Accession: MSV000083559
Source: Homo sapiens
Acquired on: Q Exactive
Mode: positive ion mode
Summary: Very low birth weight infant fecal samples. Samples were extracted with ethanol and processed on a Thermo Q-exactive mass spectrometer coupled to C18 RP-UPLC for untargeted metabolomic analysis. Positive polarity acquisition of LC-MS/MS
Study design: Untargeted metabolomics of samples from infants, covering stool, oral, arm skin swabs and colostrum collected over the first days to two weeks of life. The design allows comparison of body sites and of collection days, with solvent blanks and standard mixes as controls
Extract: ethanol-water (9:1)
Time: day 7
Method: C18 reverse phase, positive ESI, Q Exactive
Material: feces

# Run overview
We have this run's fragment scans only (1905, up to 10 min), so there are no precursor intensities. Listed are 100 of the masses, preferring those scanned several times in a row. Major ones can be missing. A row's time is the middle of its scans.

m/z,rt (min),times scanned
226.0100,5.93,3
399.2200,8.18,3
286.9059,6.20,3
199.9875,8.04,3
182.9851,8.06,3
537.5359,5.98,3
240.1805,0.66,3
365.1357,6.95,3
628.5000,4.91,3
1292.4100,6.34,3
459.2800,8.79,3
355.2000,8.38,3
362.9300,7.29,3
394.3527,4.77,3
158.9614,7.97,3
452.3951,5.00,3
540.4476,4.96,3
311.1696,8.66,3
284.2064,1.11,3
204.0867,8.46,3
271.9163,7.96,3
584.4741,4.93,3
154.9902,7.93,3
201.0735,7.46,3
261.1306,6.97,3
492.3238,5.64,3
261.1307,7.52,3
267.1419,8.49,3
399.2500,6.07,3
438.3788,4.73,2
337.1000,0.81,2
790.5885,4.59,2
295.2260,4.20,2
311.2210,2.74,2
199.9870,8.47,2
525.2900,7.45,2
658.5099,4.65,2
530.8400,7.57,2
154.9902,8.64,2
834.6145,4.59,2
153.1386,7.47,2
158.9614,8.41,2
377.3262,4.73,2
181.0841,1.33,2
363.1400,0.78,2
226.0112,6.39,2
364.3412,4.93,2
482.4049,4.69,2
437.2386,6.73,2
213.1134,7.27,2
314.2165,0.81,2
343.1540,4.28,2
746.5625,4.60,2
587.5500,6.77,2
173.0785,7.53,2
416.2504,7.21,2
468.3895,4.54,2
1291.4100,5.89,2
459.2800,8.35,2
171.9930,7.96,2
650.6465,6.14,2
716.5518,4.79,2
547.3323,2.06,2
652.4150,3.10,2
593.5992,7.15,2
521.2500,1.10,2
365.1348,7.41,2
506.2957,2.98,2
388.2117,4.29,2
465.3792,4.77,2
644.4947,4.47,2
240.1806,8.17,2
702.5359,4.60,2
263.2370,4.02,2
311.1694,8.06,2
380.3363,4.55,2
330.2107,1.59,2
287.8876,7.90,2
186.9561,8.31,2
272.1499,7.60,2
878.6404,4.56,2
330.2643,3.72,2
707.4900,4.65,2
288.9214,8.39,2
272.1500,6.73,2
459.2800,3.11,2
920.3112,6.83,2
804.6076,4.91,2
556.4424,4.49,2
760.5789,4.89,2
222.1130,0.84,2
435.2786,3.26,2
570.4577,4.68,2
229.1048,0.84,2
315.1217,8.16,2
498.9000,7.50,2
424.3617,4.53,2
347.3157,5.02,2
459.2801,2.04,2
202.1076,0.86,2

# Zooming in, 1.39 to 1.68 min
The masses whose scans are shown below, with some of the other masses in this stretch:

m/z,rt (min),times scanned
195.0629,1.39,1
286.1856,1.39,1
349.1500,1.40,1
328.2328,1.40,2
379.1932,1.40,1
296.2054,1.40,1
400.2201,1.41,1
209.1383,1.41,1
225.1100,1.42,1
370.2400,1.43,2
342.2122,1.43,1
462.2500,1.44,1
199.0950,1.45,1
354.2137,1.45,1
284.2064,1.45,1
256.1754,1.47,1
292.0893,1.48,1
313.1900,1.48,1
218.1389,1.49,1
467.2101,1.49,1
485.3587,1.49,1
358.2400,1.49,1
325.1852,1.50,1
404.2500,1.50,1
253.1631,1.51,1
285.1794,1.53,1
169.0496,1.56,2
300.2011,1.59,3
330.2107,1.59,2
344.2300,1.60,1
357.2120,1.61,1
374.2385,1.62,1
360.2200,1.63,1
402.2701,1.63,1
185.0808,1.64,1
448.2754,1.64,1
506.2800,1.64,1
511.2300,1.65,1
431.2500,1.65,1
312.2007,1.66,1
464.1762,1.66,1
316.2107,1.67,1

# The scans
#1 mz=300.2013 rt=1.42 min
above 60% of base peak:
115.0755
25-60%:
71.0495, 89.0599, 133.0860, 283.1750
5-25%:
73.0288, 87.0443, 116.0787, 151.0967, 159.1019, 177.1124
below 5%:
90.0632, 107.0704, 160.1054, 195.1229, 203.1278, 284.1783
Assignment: C12H30NO7+; most likely C12H26O7 as [M+NH4]+. No structure assigned.
Peak formulas, by exact mass: m/z 71.0495 C4H7O+; m/z 73.0288 C3H5O2+; m/z 87.0443 C4H7O2+; m/z 89.0599 C4H9O2+; m/z 107.0704 C4H11O3+; m/z 115.0755 C6H11O2+; m/z 151.0967 C6H15O4+; m/z 159.1019 C8H15O3+; m/z 283.1750 C12H27O7+ (loss of NH3)
Possible structures for C12H26O7 [M+NH4]+ (probability): Hexaethylene glycol, OCCOCCOCCOCCOCCOCCO (0.14); none of these (0.86)

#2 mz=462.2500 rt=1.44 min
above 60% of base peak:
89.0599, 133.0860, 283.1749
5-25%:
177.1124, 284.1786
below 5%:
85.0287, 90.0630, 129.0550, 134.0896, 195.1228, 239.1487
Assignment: Fragments with one fitting formula: 89.0599 C4H9O2+. Commonly read as 89.0599 (polyethylene glycol unit), though other structures fit. Candidate ion formulas, none certain: C25H36NO7+, score 0.28. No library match.

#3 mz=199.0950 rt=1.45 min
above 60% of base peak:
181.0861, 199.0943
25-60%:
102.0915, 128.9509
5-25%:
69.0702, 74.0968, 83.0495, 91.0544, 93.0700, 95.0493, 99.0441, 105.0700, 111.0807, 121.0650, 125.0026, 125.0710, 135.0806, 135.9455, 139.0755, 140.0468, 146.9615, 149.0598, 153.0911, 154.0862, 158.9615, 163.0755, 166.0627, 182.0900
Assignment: Fragments with one fitting formula: 105.0700 C8H9+, 93.0700 C7H9+, 91.0544 C7H7+, 69.0702 C5H9+. Formula: undetermined. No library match.

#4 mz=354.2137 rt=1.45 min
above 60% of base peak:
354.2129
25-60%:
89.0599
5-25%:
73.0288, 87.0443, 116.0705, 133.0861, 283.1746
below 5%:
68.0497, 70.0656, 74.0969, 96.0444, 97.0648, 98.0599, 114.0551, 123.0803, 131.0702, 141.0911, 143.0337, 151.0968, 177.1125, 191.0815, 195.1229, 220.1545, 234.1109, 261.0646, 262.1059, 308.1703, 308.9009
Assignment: Fragments with one fitting formula: 116.0705 C5H10NO2+, 89.0599 C4H9O2+, 87.0443 C4H7O2+, 73.0288 C3H5O2+, 70.0656 C4H8N+, 68.0497 C4H6N+. Commonly read as 89.0599 (polyethylene glycol unit), though other structures fit. Candidate ion formulas, none certain: C15H32NO8+, score 0.22. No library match.

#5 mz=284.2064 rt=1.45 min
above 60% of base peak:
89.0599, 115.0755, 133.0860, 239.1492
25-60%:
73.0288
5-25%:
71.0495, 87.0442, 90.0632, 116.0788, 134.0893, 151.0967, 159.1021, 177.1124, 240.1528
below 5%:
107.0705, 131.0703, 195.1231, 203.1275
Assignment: Tentatively 3,6,9,12,15-Pentaoxaheptadecan-1-ol, CCOCCOCCOCCOCCOCCO (C12H26O6, [M+NH4]+). Likely class: Organooxygen compounds.
Peak formulas, by exact mass: m/z 71.0495 C4H7O+; m/z 73.0288 C3H5O2+; m/z 87.0442 C4H7O2+; m/z 89.0599 C4H9O2+; m/z 115.0755 C6H11O2+; m/z 151.0967 C6H15O4+; m/z 239.1492 C10H23O6+ (loss of C2H7N)
Possible structures for C12H26O6 [M+NH4]+ (probability): 3,6,9,12,15-Pentaoxaheptadecan-1-ol, CCOCCOCCOCCOCCOCCO (0.52); none of these (0.48)

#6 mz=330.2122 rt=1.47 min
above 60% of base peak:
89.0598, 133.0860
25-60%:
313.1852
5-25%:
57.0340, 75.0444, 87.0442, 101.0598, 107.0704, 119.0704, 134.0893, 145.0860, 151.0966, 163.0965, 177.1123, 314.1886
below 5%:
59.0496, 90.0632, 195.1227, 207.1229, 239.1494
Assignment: C13H32NO8+; most likely C13H28O8 as [M+NH4]+. No structure assigned. Likely class: Glycerolipids.
Peak formulas, by exact mass: m/z 57.0340 C3H5O+; m/z 75.0444 C3H7O2+; m/z 87.0442 C4H7O2+; m/z 89.0598 C4H9O2+; m/z 101.0598 C5H9O2+; m/z 107.0704 C4H11O3+; m/z 119.0704 C5H11O3+; m/z 145.0860 C7H13O3+; m/z 151.0966 C6H15O4+; m/z 163.0965 C7H15O4+; m/z 177.1123 C8H17O4+; m/z 313.1852 C13H29O8+ (loss of NH3)
Possible structures for C13H28O8 [M+NH4]+ (probability): OCCOCCOCCOCC(O)COCCOCCO (in silico) (0.07); OCCOCCOCCOCCOCC(O)COCCO (in silico) (0.04); pentaerythritol ethoxylate (3/4 EO/OH), OCCOCC(COCCO)(COCCO)COCCO (0.03); none of these (0.86)

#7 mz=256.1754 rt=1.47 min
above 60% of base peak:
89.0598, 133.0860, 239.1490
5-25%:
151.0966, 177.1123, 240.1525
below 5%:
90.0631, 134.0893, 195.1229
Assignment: Best structure, with high confidence: pentaethylene glycol, OCCOCCOCCOCCOCCO (C10H22O6, [M+NH4]+). Likely class: Organooxygen compounds.
Peak formulas, by exact mass: m/z 89.0598 C4H9O2+ (piece *CCOCCO); m/z 151.0966 C6H15O4+ (piece *OCCOCCOCCO); m/z 177.1123 C8H17O4+ (piece *CCOCCOCCOCCO); m/z 195.1229 C8H19O5+ (piece *OCCOCCOCCOCCO); m/z 239.1490 C10H23O6+ (loss of NH3)
Possible structures for C10H22O6 [M+NH4]+ (probability): pentaethylene glycol, OCCOCCOCCOCCOCCO (0.91); none of these (0.09)

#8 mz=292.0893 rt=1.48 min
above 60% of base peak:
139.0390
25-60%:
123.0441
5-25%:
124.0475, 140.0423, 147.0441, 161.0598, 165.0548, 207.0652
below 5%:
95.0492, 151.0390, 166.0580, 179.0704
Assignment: Tentative composition C15H15O6+. The selected precursor is its M+1 isotope peak.

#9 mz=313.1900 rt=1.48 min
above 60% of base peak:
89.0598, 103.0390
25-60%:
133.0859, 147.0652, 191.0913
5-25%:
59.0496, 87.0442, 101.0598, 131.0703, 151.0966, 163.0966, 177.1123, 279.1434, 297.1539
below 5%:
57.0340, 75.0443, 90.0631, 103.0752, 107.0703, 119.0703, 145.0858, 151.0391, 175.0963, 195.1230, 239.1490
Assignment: Fragments with one fitting formula: 103.0390 C4H7O3+, 89.0598 C4H9O2+, 87.0442 C4H7O2+, 59.0496 C3H7O+. Commonly read as 89.0598 (polyethylene glycol unit), though other structures fit. Formula: undetermined. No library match.

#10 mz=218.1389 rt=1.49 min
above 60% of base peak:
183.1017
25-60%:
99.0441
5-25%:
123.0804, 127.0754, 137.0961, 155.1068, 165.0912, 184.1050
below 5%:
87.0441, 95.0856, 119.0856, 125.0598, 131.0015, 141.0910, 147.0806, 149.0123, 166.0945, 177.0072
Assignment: C10H20NO4+; most likely C10H16O4 as [M+NH4]+. No structure assigned.
Peak formulas, by exact mass: m/z 99.0441 C5H7O2+; m/z 123.0804 C8H11O+; m/z 127.0754 C7H11O2+ (loss of C3H9NO2); m/z 137.0961 C9H13O+; m/z 141.0910 C8H13O2+ (loss of C2H7NO2); m/z 155.1068 C9H15O2+ (loss of CH5NO2); m/z 165.0912 C10H13O2+ (loss of 2 H2O + NH3); m/z 183.1017 C10H15O3+ (loss of H2O + NH3)
Possible structures for C10H16O4 [M+NH4]+ (probability): 6,9-dioxo-decanoic acid, CC(=O)CCC(=O)CCCCC(=O)O (0.18); none of these (0.82)

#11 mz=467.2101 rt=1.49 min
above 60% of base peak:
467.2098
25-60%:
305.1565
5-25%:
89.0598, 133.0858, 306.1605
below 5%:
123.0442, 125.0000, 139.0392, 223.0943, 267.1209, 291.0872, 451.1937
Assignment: C18H36NaO12+; most likely C18H36O12 as [M+Na]+. No structure assigned.
Peak formulas, by exact mass: m/z 89.0598 C4H9O2+; m/z 305.1565 C12H26NaO7+; m/z 467.2098 C18H36NaO12+ (precursor)
Possible structures for C18H36O12 [M+Na]+ (probability): OCCOCCOCCOCCOCCOCCOC1OC(CO)C(O)C(O)C1O (in silico) (0.16); none of these (0.84)

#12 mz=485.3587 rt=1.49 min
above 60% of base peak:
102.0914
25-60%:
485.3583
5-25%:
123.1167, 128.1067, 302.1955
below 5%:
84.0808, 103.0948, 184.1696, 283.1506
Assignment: Likely CC1(C)CC(OC(=O)CCC(=O)OC2CC(C)(C)N(CCO)C(C)(C)C2)CC(C)(C)N1CCO (C26H48N2O6, [M+H]+). Likely class: Piperidines.
Peak formulas, by exact mass: m/z 102.0914 C5H12NO+; m/z 123.1167 C9H15+; m/z 128.1067 C7H14NO+; m/z 302.1955 C15H28NO5+ (piece *OC(=O)CCC(=O)OC1CC(C)(C)N(CCO)C(C)(C)C1); m/z 485.3583 C26H49N2O6+ (precursor)
Possible structures for C26H48N2O6 [M+H]+ (probability): CC1(C)CC(OC(=O)CCC(=O)OC2CC(C)(C)N(CCO)C(C)(C)C2)CC(C)(C)N1CCO (0.72); CCON1C(C)(C)CC(OC(=O)CCC(=O)OC2CC(C)(C)N(OCC)C(C)(C)C2)CC1(C)C (0.04); none of these (0.24)

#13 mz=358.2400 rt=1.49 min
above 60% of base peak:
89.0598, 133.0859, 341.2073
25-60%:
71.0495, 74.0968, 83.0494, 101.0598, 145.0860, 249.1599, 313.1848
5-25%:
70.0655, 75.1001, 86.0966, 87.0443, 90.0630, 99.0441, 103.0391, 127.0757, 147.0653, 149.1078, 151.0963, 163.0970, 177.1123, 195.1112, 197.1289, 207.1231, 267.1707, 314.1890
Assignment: Fragments with one fitting formula: 103.0391 C4H7O3+, 89.0598 C4H9O2+, 87.0443 C4H7O2+, 86.0966 C5H12N+, 74.0968 C4H12N+, 70.0655 C4H8N+. Commonly read as 89.0598 (polyethylene glycol unit), though other structures fit. Formula: undetermined. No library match.

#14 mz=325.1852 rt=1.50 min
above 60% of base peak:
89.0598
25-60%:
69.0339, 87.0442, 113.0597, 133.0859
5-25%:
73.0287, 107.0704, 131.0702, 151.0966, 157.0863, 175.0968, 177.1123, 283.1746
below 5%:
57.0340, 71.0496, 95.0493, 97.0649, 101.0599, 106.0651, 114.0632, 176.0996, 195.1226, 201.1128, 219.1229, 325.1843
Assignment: C14H29O8+; most likely C14H28O8 as [M+H]+. No structure assigned. Likely class: Organooxygen compounds.
Peak formulas, by exact mass: m/z 69.0339 C4H5O+; m/z 73.0287 C3H5O2+; m/z 87.0442 C4H7O2+; m/z 89.0598 C4H9O2+; m/z 95.0493 C6H7O+; m/z 101.0599 C5H9O2+; m/z 107.0704 C4H11O3+; m/z 113.0597 C6H9O2+; m/z 131.0702 C6H11O3+; m/z 151.0966 C6H15O4+; m/z 157.0863 C8H13O3+; m/z 175.0968 C8H15O4+; m/z 177.1123 C8H17O4+; m/z 195.1226 C8H19O5+; m/z 219.1229 C10H19O5+; m/z 283.1746 C12H27O7+ (loss of C2H2O); m/z 325.1843 C14H29O8+ (precursor)

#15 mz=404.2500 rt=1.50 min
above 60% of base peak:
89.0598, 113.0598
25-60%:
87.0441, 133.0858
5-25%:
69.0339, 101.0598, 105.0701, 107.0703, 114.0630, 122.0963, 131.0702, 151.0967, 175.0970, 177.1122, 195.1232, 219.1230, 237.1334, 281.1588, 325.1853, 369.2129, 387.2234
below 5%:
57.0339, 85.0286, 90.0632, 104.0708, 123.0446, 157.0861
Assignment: C16H38NO10+; most likely C16H34O10 as [M+NH4]+. No structure assigned. Likely class: Organooxygen compounds.
Peak formulas, by exact mass: m/z 69.0339 C4H5O+; m/z 87.0441 C4H7O2+; m/z 89.0598 C4H9O2+; m/z 101.0598 C5H9O2+; m/z 105.0701 C8H9+; m/z 107.0703 C4H11O3+; m/z 113.0598 C6H9O2+; m/z 131.0702 C6H11O3+; m/z 151.0967 C6H15O4+; m/z 175.0970 C8H15O4+; m/z 177.1122 C8H17O4+; m/z 195.1232 C8H19O5+; m/z 219.1230 C10H19O5+; m/z 325.1853 C14H29O8+; m/z 369.2129 C16H33O9+ (loss of H2O + NH3); m/z 387.2234 C16H35O10+ (loss of NH3)

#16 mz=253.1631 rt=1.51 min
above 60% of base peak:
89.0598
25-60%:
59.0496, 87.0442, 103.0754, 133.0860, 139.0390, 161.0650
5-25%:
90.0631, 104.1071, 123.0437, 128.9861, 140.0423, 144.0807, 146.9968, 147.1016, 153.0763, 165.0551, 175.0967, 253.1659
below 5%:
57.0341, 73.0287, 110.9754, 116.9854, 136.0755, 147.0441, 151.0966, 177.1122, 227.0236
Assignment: Tentative composition C11H25O6+.
Peak formulas, by exact mass: m/z 59.0496 C3H7O+; m/z 87.0442 C4H7O2+; m/z 89.0598 C4H9O2+; m/z 103.0754 C5H11O2+; m/z 123.0437 C7H7O2+; m/z 147.1016 C7H15O3+; m/z 153.0763 C5H13O5+; m/z 175.0967 C8H15O4+; m/z 253.1659 C11H25O6+ (precursor)
Possible structures for C11H24O6 [M+H]+ (probability): 2,5,8,11,14-Pentaoxahexadecan-16-ol, COCCOCCOCCOCCOCCO (0.21); COCCOCCOCOCCOCCOC (0.04); none of these (0.75)

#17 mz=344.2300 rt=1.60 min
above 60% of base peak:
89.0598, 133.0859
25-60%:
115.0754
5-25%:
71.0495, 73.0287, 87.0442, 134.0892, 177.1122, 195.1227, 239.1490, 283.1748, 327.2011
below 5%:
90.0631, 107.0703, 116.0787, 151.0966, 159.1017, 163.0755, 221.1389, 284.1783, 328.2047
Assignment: Best structure, with high confidence: heptaethylene glycol, OCCOCCOCCOCCOCCOCCOCCO (C14H30O8, [M+NH4]+). Likely class: Organooxygen compounds.
Peak formulas, by exact mass: m/z 71.0495 C4H7O+; m/z 73.0287 C3H5O2+; m/z 87.0442 C4H7O2+; m/z 89.0598 C4H9O2+ (piece *CCOCCO); m/z 115.0754 C6H11O2+; m/z 159.1017 C8H15O3+; m/z 177.1122 C8H17O4+ (piece *CCOCCOCCOCCO); m/z 195.1227 C8H19O5+ (piece *OCCOCCOCCOCCO); m/z 239.1490 C10H23O6+ (piece *OCCOCCOCCOCCOCCO); m/z 283.1748 C12H27O7+ (piece *OCCOCCOCCOCCOCCOCCO); m/z 327.2011 C14H31O8+ (loss of NH3)
Possible structures for C14H30O8 [M+NH4]+ (probability): heptaethylene glycol, OCCOCCOCCOCCOCCOCCOCCO (0.92); none of these (0.08)

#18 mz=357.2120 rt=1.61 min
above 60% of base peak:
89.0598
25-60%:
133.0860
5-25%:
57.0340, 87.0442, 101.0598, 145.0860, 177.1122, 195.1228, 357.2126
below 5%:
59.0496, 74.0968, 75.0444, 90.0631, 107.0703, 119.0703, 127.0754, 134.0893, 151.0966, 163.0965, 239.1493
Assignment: Ion formula C15H33O9+; adduct and structure open. Likely class: Glycerolipids.
Peak formulas, by exact mass: m/z 57.0340 C3H5O+; m/z 87.0442 C4H7O2+; m/z 89.0598 C4H9O2+; m/z 101.0598 C5H9O2+; m/z 127.0754 C7H11O2+; m/z 145.0860 C7H13O3+; m/z 177.1122 C8H17O4+; m/z 195.1228 C8H19O5+; m/z 357.2126 C15H33O9+ (precursor)

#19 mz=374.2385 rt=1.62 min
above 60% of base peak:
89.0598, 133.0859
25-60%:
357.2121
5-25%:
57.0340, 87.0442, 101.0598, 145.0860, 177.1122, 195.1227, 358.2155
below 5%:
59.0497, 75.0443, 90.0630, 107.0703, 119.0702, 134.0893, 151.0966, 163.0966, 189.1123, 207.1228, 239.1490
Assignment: Tentatively 1,3-bis[2-[2-(2-hydroxyethoxy)ethoxy]ethoxy]propan-2-ol, OCCOCCOCCOCC(O)COCCOCCOCCO or a related isomer (C15H32O9, [M+NH4]+). Likely class: Glycerolipids.
Peak formulas, by exact mass: m/z 57.0340 C3H5O+; m/z 87.0442 C4H7O2+; m/z 89.0598 C4H9O2+; m/z 101.0598 C5H9O2+; m/z 107.0703 C4H11O3+; m/z 119.0702 C5H11O3+; m/z 145.0860 C7H13O3+; m/z 163.0966 C7H15O4+; m/z 177.1122 C8H17O4+; m/z 195.1227 C8H19O5+; m/z 239.1490 C10H23O6+; m/z 357.2121 C15H33O9+ (loss of NH3)
Possible structures for C15H32O9 [M+NH4]+ (probability): 1,3-bis[2-[2-(2-hydroxyethoxy)ethoxy]ethoxy]propan-2-ol, OCCOCCOCCOCC(O)COCCOCCOCCO (0.32); OCCOCCOCC(COCCOCCO)OCCOCCO (0.07); OCCOCCOCCOCCOCCOCCOCC(O)CO (0.04); none of these (0.57)

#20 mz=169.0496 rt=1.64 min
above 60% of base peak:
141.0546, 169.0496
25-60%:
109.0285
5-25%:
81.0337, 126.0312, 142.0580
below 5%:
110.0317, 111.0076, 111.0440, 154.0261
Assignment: C8H9O4+; most likely C8H8O4 as [M+H]+. No structure assigned.
Peak formulas, by exact mass: m/z 81.0337 C5H5O+ (loss of C3H4O3); m/z 109.0285 C6H5O2+ (loss of C2H4O2); m/z 126.0312 C6H6O3+•; m/z 141.0546 C7H9O3+ (loss of CO); m/z 169.0496 C8H9O4+ (precursor)

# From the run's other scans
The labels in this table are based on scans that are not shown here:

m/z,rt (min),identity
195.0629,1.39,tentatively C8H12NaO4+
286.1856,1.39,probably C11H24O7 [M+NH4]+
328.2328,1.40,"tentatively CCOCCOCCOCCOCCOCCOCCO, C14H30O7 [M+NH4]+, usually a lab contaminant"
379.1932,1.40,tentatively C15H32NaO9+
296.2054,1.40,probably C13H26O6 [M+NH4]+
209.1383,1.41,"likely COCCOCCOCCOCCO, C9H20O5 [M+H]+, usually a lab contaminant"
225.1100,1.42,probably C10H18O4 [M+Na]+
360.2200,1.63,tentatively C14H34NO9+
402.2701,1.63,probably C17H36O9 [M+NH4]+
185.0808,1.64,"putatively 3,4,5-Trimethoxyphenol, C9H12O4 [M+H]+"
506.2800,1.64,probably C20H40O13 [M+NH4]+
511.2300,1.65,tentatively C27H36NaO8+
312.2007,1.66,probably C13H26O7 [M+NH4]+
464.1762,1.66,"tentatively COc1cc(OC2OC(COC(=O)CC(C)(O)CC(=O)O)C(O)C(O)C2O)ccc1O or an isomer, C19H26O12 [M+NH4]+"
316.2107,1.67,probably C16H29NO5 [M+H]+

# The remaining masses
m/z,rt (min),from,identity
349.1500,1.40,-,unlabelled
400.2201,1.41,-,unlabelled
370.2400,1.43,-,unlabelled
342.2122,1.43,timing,probably [M+NH4]+ of the molecule that gives 325.1852 (C14H28O8)
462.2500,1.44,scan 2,unlabelled
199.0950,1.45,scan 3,unlabelled
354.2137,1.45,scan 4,unlabelled
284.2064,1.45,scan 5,"tentatively 3,6,9,12,15-Pentaoxaheptadecan-1-ol, C12H26O6 [M+NH4]+, usually a lab contaminant"
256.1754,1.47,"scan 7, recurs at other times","pentaethylene glycol, C10H22O6 [M+NH4]+, usually a lab contaminant (perhaps background, or a peak's tail)"
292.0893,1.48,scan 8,perhaps an isotope peak of C15H15O6+
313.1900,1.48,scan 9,unlabelled
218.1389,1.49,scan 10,probably C10H16O4 [M+NH4]+
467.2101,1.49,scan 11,probably C18H36O12 [M+Na]+
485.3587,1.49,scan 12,"likely CC1(C)CC(OC(=O)CCC(=O)OC2CC(C)(C)N(CCO)C(C)(C)C2)CC(C)(C)N1CCO, C26H48N2O6 [M+H]+, usually a lab contaminant"
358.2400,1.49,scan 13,unlabelled
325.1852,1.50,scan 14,probably C14H28O8 [M+H]+
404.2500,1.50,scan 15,probably C16H34O10 [M+NH4]+
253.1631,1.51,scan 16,tentatively C11H25O6+
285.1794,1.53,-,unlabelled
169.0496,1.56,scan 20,probably C8H8O4 [M+H]+
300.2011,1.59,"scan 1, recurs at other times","probably C12H26O7 [M+NH4]+ (perhaps background, or a peak's tail)"
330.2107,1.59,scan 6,probably C13H28O8 [M+NH4]+
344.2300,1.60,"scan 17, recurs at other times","heptaethylene glycol, C14H30O8 [M+NH4]+, usually a lab contaminant (perhaps background, or a peak's tail)"
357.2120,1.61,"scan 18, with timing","probably [M+H]+ of the molecule that gives 374.2385 (C15H32O9), usually a lab contaminant"
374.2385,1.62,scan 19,"tentatively 1,3-bis[2-[2-(2-hydroxyethoxy)ethoxy]ethoxy]propan-2-ol or an isomer, C15H32O9 [M+NH4]+, usually a lab contaminant"
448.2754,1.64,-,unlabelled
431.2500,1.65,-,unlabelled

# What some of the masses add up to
- At 1.50 min, 2 masses probably come from one molecule, C14H28O8: 325.1852 [M+H]+ and 342.2122 [M+NH4]+.
- At 1.62 min, 2 masses probably come from one molecule, tentatively 1,3-bis[2-[2-(2-hydroxyethoxy)ethoxy]ethoxy]propan-2-ol or an isomer (C15H32O9), usually a lab contaminant: 374.2385 [M+NH4]+ and 357.2120 [M+H]+.